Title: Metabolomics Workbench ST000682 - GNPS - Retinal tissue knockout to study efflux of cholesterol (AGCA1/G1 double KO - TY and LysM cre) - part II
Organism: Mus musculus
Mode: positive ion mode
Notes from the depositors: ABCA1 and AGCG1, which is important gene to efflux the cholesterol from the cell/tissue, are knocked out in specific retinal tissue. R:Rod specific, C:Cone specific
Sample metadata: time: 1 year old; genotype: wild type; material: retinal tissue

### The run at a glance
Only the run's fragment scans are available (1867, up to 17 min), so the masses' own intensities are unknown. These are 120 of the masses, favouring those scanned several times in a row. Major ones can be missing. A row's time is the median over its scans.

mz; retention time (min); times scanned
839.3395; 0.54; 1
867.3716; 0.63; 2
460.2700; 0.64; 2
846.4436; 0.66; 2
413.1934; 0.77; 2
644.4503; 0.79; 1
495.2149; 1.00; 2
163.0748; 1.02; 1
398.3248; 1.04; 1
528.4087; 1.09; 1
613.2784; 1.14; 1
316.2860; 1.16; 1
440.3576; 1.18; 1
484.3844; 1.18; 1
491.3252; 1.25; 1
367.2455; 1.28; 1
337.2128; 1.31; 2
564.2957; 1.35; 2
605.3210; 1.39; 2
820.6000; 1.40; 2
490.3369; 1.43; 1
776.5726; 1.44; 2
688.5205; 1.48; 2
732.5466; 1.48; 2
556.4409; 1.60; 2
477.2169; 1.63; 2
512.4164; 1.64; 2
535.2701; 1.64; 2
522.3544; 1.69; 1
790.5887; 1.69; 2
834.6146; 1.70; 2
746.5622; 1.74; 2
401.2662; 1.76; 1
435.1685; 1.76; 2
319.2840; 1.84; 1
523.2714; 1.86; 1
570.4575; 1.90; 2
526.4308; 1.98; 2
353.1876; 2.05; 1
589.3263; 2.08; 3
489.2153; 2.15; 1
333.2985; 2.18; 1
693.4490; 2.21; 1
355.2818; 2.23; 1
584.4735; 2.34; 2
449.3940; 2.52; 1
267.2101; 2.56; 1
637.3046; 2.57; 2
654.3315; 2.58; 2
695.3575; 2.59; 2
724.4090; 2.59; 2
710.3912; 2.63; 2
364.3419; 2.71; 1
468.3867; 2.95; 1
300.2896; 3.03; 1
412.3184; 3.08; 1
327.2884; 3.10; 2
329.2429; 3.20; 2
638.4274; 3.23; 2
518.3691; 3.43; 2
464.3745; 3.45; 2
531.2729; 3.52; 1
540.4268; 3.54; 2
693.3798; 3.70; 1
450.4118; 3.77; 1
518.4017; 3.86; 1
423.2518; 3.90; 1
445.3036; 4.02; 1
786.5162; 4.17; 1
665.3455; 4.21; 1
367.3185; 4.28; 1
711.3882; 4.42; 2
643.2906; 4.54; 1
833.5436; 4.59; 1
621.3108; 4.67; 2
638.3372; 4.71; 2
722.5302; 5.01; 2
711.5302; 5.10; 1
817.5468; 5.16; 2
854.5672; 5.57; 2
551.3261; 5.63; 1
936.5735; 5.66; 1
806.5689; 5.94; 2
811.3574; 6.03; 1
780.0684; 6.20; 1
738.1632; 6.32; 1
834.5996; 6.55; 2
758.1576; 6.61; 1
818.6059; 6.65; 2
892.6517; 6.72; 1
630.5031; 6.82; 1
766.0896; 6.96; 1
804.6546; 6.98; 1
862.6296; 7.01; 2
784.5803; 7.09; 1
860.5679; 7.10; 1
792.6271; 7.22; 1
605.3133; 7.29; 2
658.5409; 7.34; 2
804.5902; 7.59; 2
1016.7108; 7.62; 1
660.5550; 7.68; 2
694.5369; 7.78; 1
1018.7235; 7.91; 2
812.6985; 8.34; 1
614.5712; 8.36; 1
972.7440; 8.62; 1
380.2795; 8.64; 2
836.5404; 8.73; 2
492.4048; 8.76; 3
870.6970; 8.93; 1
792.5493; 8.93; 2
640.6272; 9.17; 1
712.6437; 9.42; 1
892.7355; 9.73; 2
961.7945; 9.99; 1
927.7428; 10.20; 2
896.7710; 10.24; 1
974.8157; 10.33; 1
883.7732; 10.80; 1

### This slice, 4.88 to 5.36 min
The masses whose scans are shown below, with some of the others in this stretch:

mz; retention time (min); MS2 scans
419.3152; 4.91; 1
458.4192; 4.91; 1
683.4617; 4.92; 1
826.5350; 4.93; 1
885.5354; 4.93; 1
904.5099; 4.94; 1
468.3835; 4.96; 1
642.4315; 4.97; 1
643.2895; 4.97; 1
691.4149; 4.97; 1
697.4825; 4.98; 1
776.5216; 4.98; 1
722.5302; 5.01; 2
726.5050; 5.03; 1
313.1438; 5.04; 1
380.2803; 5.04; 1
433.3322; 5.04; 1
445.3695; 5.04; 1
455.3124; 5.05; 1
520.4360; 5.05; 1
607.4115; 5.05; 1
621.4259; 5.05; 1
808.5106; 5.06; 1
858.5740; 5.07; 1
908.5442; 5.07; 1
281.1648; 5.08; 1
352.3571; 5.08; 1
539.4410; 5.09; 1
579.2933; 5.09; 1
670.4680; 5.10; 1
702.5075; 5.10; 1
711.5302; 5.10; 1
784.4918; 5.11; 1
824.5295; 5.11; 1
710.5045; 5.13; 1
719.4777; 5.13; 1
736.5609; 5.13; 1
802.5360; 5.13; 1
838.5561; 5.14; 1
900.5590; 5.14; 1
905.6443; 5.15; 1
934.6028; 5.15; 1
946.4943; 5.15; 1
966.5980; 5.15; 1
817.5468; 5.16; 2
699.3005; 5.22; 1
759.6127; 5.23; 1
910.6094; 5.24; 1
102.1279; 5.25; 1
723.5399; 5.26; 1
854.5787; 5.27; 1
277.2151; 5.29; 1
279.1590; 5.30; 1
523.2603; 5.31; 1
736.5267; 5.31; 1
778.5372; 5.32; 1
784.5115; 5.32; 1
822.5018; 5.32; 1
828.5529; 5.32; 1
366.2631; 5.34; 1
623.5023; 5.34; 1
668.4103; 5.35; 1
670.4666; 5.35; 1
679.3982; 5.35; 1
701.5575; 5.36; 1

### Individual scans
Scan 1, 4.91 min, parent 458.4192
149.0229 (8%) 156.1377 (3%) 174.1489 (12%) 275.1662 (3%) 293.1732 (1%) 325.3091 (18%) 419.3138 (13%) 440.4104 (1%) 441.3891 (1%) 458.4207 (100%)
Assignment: The ion is C27H56NO4+. Confidence 0.91. Class: Fatty Acyls.
Peak assignments: 156.1377 C9H18NO+ | 174.1489 C9H20NO2+ | 325.3091 C21H41O2+ | 440.4104 C27H54NO3+ (loss of H2O) | 458.4207 C27H56NO4+ precursor
Ranked candidates for C27H55NO4 [M+H]+: CCCCCCCCCCCCCCCCCC(=O)OCCCN(CC(C)O)CC(C)O (in silico) (12%) | something else (88%)

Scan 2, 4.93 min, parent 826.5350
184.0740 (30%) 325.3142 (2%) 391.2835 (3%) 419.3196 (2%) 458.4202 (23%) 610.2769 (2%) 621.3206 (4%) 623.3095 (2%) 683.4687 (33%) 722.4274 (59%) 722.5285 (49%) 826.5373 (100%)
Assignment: Fragments are those of a phosphatidylcholine. Mass fits PC 40:10, C48H76NO8P, as [M+H]+.
Peak assignments: 184.0740 C5H15NO4P+ | 391.2835 C24H39O4+ | 458.4202 C27H56NO4+ | 722.4274 C43H63O7P+• | 722.5285 C45H73NO4P+ | 826.5373 C48H77NO8P+ precursor

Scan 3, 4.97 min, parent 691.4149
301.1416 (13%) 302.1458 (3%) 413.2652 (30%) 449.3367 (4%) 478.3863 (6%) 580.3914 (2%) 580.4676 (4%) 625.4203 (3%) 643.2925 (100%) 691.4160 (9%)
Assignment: Best ion formula, uncertain: C40H60NaO8+. A better scan would help confirm this. Much of the strong signal is not assigned to this ion.

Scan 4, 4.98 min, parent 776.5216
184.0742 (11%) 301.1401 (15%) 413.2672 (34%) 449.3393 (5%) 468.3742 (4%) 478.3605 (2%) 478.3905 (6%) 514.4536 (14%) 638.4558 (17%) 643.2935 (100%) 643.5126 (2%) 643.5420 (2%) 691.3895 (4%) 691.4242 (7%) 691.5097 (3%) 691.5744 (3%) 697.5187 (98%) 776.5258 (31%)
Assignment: Best ion formula, uncertain: C44H75NO8P+.

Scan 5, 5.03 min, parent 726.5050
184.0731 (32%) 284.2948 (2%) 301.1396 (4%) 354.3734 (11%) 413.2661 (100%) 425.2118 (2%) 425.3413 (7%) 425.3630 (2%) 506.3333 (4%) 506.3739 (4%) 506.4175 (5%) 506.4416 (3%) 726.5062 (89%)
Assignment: Likely the lipid PC 32:4 (C40H72NO8P, [M+H]+). Confidence 0.71.
Peak assignments: 184.0731 C5H15NO4P+ | 301.1396 C11H26O7P+ | 354.3734 C23H48NO+ | 413.2661 C19H42O7P+ | 726.5062 C40H73NO8P+ precursor

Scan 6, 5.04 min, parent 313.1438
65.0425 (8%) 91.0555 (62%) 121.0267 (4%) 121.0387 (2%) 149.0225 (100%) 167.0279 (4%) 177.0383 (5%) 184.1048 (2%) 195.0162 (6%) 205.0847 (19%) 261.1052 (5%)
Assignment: Tentatively Benzyl butyl phthalate, CCCCOC(=O)c1ccccc1C(=O)OCc1ccccc1 or a related isomer (C19H20O4, [M+H]+). A better scan would help confirm this. Confidence 0.68.
Peak assignments: 149.0225 C8H5O3+
Ranked candidates for C19H20O4 [M+H]+: Benzyl butyl phthalate, CCCCOC(=O)c1ccccc1C(=O)OCc1ccccc1 (31%) | 1-O-butyl 2-O-(3-methylphenyl) benzene-1,2-dicarboxylate, CCCCOC(=O)c1ccccc1C(=O)Oc1cccc(C)c1 (5%) | 1-O-butyl 2-O-(2-methylphenyl) benzene-1,2-dicarboxylate, CCCCOC(=O)c1ccccc1C(=O)Oc1ccccc1C (3%) | something else (61%)

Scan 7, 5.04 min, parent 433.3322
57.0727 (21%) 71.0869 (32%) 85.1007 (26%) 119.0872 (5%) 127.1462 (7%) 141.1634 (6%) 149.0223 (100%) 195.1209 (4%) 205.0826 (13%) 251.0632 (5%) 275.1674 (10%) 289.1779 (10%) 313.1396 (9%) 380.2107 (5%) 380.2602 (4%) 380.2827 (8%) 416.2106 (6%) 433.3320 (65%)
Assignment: The ion is C27H45O4+. A better scan would help confirm this.

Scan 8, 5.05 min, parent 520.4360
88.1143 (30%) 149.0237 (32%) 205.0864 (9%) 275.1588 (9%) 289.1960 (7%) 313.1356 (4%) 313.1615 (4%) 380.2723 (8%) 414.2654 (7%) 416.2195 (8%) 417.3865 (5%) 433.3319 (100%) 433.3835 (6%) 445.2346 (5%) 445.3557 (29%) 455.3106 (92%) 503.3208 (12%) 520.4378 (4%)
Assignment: Best ion formula, uncertain: C32H58NO4+. Confidence 0.55.
Peak assignments: 149.0237 C8H5O3+ | 205.0864 C12H13O3+ | 433.3319 C27H45O4+ (loss of C5H13N) | 445.3557 C28H47NO3+• | 520.4378 C32H58NO4+ precursor

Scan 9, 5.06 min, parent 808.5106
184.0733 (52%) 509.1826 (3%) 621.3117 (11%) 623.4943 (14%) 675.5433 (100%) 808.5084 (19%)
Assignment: Best ion formula, uncertain: C44H75NO10P+.

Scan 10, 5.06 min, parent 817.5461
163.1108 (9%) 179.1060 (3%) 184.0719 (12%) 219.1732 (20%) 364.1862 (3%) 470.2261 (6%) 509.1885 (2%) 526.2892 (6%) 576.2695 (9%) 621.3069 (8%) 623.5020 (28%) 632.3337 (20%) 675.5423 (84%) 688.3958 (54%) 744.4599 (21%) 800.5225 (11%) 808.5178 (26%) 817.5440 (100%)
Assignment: Best ion formula, uncertain: C48H73N4O7+. A better scan would help confirm this. Confidence 0.69.
Peak assignments: 163.1108 C9H13N3+• | 184.0719 C7H10N3O3+ | 470.2261 C25H32N3O6+ | 526.2892 C29H40N3O6+ | 576.2695 C32H38N3O7+ | 632.3337 C36H46N3O7+ | 688.3958 C40H54N3O7+ | 744.4599 C44H62N3O7+ (loss of C4H11N) | 800.5225 C48H70N3O7+ (loss of NH3) | 817.5440 C48H73N4O7+ precursor

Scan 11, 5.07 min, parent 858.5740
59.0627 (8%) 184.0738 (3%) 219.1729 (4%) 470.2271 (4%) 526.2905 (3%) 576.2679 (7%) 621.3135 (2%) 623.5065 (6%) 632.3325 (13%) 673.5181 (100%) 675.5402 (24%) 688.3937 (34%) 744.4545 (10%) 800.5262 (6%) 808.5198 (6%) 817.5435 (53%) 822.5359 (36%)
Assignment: Best ion formula, uncertain: C50H76N5O7+. This ion alone may not settle the call. Confidence 0.54.
Peak assignments: 576.2679 C32H38N3O7+ | 632.3325 C36H46N3O7+ | 688.3937 C40H54N3O7+ | 744.4545 C44H62N3O7+ | 800.5262 C48H70N3O7+ (loss of C2H6N2) | 817.5435 C48H73N4O7+ (loss of C2H3N)

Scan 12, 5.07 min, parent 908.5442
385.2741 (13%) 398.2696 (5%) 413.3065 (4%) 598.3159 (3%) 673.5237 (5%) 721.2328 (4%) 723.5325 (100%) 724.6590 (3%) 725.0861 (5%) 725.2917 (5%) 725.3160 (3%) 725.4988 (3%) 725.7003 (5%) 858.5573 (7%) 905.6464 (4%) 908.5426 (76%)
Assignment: Fragments are those of a phosphatidylserine. Mass fits PS 46:12, C52H78NO10P, as [M+H]+.
Peak assignments: 398.2696 C25H36NO3+ | 413.3065 C27H41O3+ | 908.5426 C52H79NO10P+ precursor

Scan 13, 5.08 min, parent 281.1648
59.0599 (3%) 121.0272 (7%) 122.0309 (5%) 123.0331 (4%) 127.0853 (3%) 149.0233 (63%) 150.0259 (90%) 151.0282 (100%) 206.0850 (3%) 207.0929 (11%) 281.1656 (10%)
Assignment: Best ion formula, uncertain: C16H23O4+. What was isolated is the M+2 isotope of that ion.

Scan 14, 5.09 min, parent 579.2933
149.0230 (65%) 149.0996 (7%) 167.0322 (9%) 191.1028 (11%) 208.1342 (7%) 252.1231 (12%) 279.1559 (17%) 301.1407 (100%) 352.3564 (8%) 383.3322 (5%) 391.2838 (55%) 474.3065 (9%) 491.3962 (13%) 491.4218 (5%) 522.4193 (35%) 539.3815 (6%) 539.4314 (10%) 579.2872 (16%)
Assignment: The ion is C32H44NaO8+. A better scan would help confirm this. Confidence 0.96.
Peak assignments: 149.0230 C8H5O3+ | 167.0322 C6H8NaO4+ | 279.1559 C14H24NaO4+ | 301.1407 C16H22NaO4+ | 579.2872 C32H44NaO8+ precursor

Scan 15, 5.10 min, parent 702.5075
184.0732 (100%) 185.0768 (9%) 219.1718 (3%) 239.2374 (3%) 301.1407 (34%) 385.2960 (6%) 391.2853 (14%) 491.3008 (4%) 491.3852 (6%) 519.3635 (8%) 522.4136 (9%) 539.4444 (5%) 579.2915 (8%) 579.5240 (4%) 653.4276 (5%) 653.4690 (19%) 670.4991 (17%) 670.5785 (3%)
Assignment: phosphatidylcholine; PC 30:2; C38H72NO8P; [M+H]+.
Peak assignments: 184.0732 C5H15NO4P+ | 301.1407 C11H26O7P+ | 385.2960 C22H41O5+ | 391.2853 C24H39O4+ | 491.3852 C27H56O5P+

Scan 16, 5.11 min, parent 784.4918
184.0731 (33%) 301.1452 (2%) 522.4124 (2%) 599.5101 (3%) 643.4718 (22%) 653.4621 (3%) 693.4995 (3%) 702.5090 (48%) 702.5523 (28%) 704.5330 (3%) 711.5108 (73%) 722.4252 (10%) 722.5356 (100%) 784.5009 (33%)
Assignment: Best ion formula, uncertain: C45H71NO8P+.

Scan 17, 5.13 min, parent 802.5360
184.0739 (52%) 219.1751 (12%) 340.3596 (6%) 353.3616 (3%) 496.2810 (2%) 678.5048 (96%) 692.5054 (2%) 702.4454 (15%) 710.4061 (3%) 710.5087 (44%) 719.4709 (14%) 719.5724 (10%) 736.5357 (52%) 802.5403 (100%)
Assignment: Fragments are those of a phosphatidylcholine. Mass fits PC 38:8, C46H76NO8P, as [M+H]+.
Peak assignments: 184.0739 C5H15NO4P+ | 219.1751 C15H23O+ | 340.3596 C22H46NO+ | 702.4454 C44H63O5P+• | 710.5087 C40H73NO7P+ (loss of C6H4O) | 719.4709 C44H66NO5P+• | 802.5403 C46H77NO8P+ precursor

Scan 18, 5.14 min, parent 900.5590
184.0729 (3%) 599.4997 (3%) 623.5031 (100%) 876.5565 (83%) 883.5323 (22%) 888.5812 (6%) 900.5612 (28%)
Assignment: Best ion formula, uncertain: C47H83NO13P+. Confidence 0.78.
Peak assignments: 883.5323 C47H80O13P+ (loss of NH3) | 900.5612 C47H83NO13P+ precursor

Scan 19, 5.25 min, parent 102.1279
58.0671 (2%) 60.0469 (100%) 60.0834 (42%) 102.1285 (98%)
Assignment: Best ion formula, uncertain: C6H16N+. Much of the strong signal is not assigned to this ion.

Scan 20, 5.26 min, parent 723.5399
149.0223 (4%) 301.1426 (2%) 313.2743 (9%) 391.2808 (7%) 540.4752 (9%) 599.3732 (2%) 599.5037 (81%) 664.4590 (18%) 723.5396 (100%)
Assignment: Likely the lipid SM 34:2;O2 (C39H77N2O6P, [M+Na]+). Confidence 0.77.

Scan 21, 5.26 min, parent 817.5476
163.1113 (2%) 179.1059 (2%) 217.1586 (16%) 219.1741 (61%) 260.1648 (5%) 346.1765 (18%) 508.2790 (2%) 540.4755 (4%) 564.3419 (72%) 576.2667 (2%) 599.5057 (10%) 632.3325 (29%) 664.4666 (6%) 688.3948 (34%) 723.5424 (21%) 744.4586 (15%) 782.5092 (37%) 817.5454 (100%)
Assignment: Ion C48H73N4O7+, likely [M+NH4]+ of C48H69N3O7; structure open. Confidence 0.74. Class: Benzene and substituted derivatives.
Peak assignments: 217.1586 C15H21O+ | 219.1741 C15H23O+ | 260.1648 C16H22NO2+ | 346.1765 C18H24N3O4+ | 564.3419 C33H46N3O5+ | 632.3325 C36H46N3O7+ | 664.4666 C40H62N3O5+ | 688.3948 C40H54N3O7+ | 744.4586 C44H62N3O7+ (loss of C4H11N) | 782.5092 C48H68N3O6+ (loss of H2O + NH3) | 817.5454 C48H73N4O7+ precursor
Ranked candidates for C48H69N3O7 [M+NH4]+: CC(C)(C)c1cc(Cn2c(=O)n(Cc3cc(C(C)(C)C)c(O)c(C(C)(C)C)c3)c(=O)n(C(O)c3cc(C(C)(C)C)c(O)c(C(C)(C)C)c3)c2=O)cc(C(C)(C)C)c1O (in silico) (12%) | CC(C)(C)c1cc(Cn2c(=O)n(Cc3cc(C(C)(C)C)c(O)c(C(C)(C)C)c3)c(=O)n(Cc3cc(C(C)(C)C)c(O)c(C(C)(C)CO)c3)c2=O)cc(C(C)(C)C)c1O (in silico) (4%) | something else (84%)

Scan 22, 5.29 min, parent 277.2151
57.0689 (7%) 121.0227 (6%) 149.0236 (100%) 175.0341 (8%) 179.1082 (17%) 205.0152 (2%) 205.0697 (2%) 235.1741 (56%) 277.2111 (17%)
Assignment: The ion is C18H29O2+. A better scan would help confirm this. Much of the strong signal is not assigned to this ion.

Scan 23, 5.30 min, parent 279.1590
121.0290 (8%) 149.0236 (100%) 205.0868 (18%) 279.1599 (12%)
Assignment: Tentatively Dibutyl phthalate, CCCCOC(=O)c1ccccc1C(=O)OCCCC or a related isomer (C16H22O4, [M+H]+). Confidence 0.52. Class: Benzene and substituted derivatives.
Peak assignments: 121.0290 C7H5O2+ | 149.0236 C8H5O3+ | 205.0868 C12H13O3+ (loss of C4H10O) | 279.1599 C16H23O4+ precursor

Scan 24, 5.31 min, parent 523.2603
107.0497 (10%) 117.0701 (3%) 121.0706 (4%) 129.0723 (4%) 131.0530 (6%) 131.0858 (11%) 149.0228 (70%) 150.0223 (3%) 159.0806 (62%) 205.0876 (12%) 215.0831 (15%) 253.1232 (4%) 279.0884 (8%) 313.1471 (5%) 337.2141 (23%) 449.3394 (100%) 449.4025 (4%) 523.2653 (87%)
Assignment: By mass alone: 131.0858 C10H11+, 107.0497 C7H7O+.

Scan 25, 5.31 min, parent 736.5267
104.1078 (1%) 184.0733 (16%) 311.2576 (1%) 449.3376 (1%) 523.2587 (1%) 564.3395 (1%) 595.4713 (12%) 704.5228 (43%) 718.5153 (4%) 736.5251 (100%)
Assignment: Best ion formula, uncertain: C42H75NO7P+.

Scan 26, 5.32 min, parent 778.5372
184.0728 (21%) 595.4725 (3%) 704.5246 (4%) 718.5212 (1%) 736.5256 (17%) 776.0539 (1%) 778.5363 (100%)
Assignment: [M+H]+ of PC 36:6, C44H76NO8P (rule-based lipid annotation).
Peak assignments: 184.0728 C5H15NO4P+ | 718.5212 C42H73NO6P+ (loss of C2H4O2) | 736.5256 C42H75NO7P+ (loss of C2H2O) | 778.5363 C44H77NO8P+ precursor

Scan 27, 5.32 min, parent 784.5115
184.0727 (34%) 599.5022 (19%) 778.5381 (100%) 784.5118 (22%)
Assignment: The ion is C42H75NO10P+. Much of the strong signal is not assigned to this ion.

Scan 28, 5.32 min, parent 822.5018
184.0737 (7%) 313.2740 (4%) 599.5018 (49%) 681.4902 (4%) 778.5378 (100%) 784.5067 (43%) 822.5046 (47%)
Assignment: Appears at about the same time as scan 26, and together they fit one molecule, C44H76NO8P, as [M+H]+ there and [M+2Na-H]+ here. From this scan alone: Best ion formula, uncertain: C48H69N3NaO7+. This ion alone may not settle the call.

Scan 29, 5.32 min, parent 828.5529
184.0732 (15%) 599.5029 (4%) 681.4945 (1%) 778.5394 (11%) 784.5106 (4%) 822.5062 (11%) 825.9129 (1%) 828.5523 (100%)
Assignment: [M+H]+ of PC 40:9, C48H78NO8P (rule-based lipid annotation).
Peak assignments: 184.0732 C5H15NO4P+ | 599.5029 C39H67O4+ | 778.5394 C44H77NO8P+ (loss of C4H2) | 828.5523 C48H79NO8P+ precursor

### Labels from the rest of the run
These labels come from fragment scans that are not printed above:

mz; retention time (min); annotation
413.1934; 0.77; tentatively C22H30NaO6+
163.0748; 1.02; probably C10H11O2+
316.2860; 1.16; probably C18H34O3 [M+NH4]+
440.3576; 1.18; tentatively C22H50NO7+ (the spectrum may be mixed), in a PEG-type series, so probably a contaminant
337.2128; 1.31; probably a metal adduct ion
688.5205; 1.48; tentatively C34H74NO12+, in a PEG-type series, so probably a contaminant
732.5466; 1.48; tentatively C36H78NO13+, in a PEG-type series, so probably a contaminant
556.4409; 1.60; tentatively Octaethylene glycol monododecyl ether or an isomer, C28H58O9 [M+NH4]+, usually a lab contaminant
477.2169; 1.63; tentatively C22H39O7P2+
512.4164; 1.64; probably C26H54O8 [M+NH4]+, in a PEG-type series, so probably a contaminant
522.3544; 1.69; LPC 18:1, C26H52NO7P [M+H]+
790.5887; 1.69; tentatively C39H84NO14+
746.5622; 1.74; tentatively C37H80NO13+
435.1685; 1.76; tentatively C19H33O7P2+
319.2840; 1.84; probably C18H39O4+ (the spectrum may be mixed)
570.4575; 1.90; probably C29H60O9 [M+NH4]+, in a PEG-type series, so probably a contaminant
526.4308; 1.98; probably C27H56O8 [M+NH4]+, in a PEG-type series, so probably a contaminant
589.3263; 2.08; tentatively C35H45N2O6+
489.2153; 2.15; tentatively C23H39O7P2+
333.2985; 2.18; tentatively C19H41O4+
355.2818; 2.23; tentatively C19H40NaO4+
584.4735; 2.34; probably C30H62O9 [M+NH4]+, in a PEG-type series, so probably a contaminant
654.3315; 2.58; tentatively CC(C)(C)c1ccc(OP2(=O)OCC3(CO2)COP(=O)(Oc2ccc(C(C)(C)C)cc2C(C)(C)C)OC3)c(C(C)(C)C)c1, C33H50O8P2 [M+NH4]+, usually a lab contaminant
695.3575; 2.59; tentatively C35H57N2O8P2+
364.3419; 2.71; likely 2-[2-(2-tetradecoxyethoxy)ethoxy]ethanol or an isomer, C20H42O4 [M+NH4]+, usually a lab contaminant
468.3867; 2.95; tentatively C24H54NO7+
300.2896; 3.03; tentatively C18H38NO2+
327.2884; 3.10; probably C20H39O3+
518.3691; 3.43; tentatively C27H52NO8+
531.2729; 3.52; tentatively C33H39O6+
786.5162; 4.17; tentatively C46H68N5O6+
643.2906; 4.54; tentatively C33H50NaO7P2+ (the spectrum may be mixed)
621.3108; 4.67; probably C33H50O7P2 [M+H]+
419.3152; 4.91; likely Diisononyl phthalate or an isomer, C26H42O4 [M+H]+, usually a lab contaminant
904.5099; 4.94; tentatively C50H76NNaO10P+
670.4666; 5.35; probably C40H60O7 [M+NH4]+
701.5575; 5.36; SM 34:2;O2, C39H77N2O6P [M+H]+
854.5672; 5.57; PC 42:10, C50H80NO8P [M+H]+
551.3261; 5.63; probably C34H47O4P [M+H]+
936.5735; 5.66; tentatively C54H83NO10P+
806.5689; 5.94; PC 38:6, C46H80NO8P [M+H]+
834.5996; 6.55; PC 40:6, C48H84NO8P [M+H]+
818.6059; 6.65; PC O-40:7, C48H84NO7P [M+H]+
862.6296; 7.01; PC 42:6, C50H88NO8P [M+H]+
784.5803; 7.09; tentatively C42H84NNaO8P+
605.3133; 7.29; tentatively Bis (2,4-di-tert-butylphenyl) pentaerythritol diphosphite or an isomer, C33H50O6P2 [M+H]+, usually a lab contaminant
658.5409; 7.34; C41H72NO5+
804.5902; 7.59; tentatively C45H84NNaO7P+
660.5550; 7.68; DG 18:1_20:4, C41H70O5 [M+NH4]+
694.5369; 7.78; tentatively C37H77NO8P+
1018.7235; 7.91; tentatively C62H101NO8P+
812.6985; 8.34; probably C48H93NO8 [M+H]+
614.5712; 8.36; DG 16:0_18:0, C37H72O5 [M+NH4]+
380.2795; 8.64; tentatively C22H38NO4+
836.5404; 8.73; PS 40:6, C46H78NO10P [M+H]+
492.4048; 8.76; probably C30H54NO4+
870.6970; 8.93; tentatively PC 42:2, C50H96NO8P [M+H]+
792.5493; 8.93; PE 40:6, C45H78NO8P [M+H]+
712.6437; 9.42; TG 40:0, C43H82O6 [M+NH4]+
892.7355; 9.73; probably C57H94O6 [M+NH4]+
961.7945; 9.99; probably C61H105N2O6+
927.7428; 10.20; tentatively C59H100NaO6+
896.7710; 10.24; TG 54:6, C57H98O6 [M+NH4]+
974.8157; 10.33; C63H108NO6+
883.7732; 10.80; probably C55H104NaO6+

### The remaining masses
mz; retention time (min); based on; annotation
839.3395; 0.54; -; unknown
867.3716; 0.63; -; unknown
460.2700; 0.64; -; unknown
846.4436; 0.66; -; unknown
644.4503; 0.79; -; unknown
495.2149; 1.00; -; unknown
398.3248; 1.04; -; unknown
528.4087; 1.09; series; likely a PEG-type polymer or detergent, one of a series 44.026 Da apart in neutral mass
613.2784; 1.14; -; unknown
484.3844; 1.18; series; likely a PEG-type polymer or detergent, one of a series 44.026 Da apart in neutral mass
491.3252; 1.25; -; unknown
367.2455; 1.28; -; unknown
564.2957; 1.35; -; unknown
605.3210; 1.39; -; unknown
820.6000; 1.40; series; likely a PEG-type polymer or detergent, one of a series 44.026 Da apart in neutral mass
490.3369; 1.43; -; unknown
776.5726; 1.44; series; likely a PEG-type polymer or detergent, one of a series 44.026 Da apart in neutral mass
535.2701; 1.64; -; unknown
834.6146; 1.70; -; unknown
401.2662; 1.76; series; likely a PEG-type polymer or detergent, one of a series 44.026 Da apart in neutral mass
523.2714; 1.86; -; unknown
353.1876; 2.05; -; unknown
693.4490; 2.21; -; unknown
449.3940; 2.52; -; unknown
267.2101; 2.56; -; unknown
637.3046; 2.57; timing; probably [M+H]+ of the molecule that gives 654.3315 (C33H50O8P2), usually a lab contaminant
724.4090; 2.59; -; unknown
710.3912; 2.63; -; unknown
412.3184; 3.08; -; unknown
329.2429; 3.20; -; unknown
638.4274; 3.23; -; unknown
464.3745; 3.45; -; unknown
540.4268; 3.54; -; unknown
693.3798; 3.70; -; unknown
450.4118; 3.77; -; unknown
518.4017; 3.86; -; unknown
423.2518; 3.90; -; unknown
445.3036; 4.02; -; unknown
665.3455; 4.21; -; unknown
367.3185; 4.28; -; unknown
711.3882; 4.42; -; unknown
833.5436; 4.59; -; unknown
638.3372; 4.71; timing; probably [M+NH4]+ of the molecule that gives 621.3108 (C33H50O7P2)
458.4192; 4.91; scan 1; C27H56NO4+
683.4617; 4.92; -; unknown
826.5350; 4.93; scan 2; PC 40:10, C48H76NO8P [M+H]+
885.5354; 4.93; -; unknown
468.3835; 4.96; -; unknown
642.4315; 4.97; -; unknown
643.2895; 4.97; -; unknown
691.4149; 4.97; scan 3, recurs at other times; tentatively C40H60NaO8+ (the spectrum may be mixed) (perhaps background, or a peak's tail)
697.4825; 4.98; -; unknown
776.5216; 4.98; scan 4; tentatively C44H75NO8P+
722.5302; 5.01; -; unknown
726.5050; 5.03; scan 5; likely PC 32:4, C40H72NO8P [M+H]+
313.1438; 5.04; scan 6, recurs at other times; tentatively Benzyl butyl phthalate or an isomer, C19H20O4 [M+H]+, usually a lab contaminant (perhaps background, or a peak's tail)
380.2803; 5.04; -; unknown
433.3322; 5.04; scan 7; probably C27H45O4+
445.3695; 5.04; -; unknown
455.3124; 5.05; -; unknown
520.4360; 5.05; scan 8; tentatively C32H58NO4+
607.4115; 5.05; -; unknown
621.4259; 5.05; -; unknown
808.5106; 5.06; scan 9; tentatively C44H75NO10P+
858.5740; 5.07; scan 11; tentatively C50H76N5O7+
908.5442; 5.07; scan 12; PS 46:12, C52H78NO10P [M+H]+
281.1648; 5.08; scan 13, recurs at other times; perhaps an isotope peak of C16H23O4+ (perhaps background, or a peak's tail)
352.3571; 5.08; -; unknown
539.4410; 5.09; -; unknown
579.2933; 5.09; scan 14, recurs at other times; probably C32H44NaO8+ (perhaps background, or a peak's tail)
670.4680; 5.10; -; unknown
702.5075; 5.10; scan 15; PC 30:2, C38H72NO8P [M+H]+
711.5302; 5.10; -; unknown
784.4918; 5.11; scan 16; tentatively C45H71NO8P+
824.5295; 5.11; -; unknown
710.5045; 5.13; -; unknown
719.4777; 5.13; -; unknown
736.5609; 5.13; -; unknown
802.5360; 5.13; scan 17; PC 38:8, C46H76NO8P [M+H]+
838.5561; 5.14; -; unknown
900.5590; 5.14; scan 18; tentatively C47H83NO13P+
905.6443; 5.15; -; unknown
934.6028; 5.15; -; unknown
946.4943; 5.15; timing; probably [M+K]+ of the molecule that gives 908.5442 (PS 46:12)
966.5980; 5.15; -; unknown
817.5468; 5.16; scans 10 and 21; probably C48H69N3O7 [M+NH4]+
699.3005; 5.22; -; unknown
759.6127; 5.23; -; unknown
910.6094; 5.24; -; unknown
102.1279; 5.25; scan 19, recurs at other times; tentatively C6H16N+ (the spectrum may be mixed) (perhaps background, or a peak's tail)
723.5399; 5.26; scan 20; likely SM 34:2;O2, C39H77N2O6P [M+Na]+
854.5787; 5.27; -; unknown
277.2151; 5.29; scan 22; probably C18H29O2+ (the spectrum may be mixed)
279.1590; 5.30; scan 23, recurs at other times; tentatively Dibutyl phthalate or an isomer, C16H22O4 [M+H]+, usually a lab contaminant (perhaps background, or a peak's tail)
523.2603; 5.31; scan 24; unknown
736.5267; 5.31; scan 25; tentatively C42H75NO7P+
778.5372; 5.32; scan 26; PC 36:6, C44H76NO8P [M+H]+
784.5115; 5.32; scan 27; probably C42H75NO10P+ (the spectrum may be mixed)
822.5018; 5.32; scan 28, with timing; tentatively C48H69N3NaO7+, though it may just be [M+2Na-H]+ of the molecule that gives 778.5372 (PC 36:6)
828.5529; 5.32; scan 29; PC 40:9, C48H78NO8P [M+H]+
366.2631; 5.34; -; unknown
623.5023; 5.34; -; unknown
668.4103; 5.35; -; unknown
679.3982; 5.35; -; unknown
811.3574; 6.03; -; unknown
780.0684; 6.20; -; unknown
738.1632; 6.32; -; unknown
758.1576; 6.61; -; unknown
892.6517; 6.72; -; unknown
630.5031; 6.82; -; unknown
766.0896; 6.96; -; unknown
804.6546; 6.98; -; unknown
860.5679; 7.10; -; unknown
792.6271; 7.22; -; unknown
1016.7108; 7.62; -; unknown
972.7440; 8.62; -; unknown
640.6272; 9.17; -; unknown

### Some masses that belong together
- At 2.58 min, 2 masses probably come from one molecule, tentatively CC(C)(C)c1ccc(OP2(=O)OCC3(CO2)COP(=O)(Oc2ccc(C(C)(C)C)cc2C(C)(C)C)OC3)c(C(C)(C)C)c1 (C33H50O8P2), usually a lab contaminant: 654.3315 [M+NH4]+ and 637.3046 [M+H]+.
- At 4.67 min, 2 masses probably come from one molecule, C33H50O7P2: 621.3108 [M+H]+ and 638.3372 [M+NH4]+.
- At 5.07 min, 2 masses probably come from one molecule, PS 46:12 (C52H78NO10P): 908.5442 [M+H]+ and 946.4943 [M+K]+.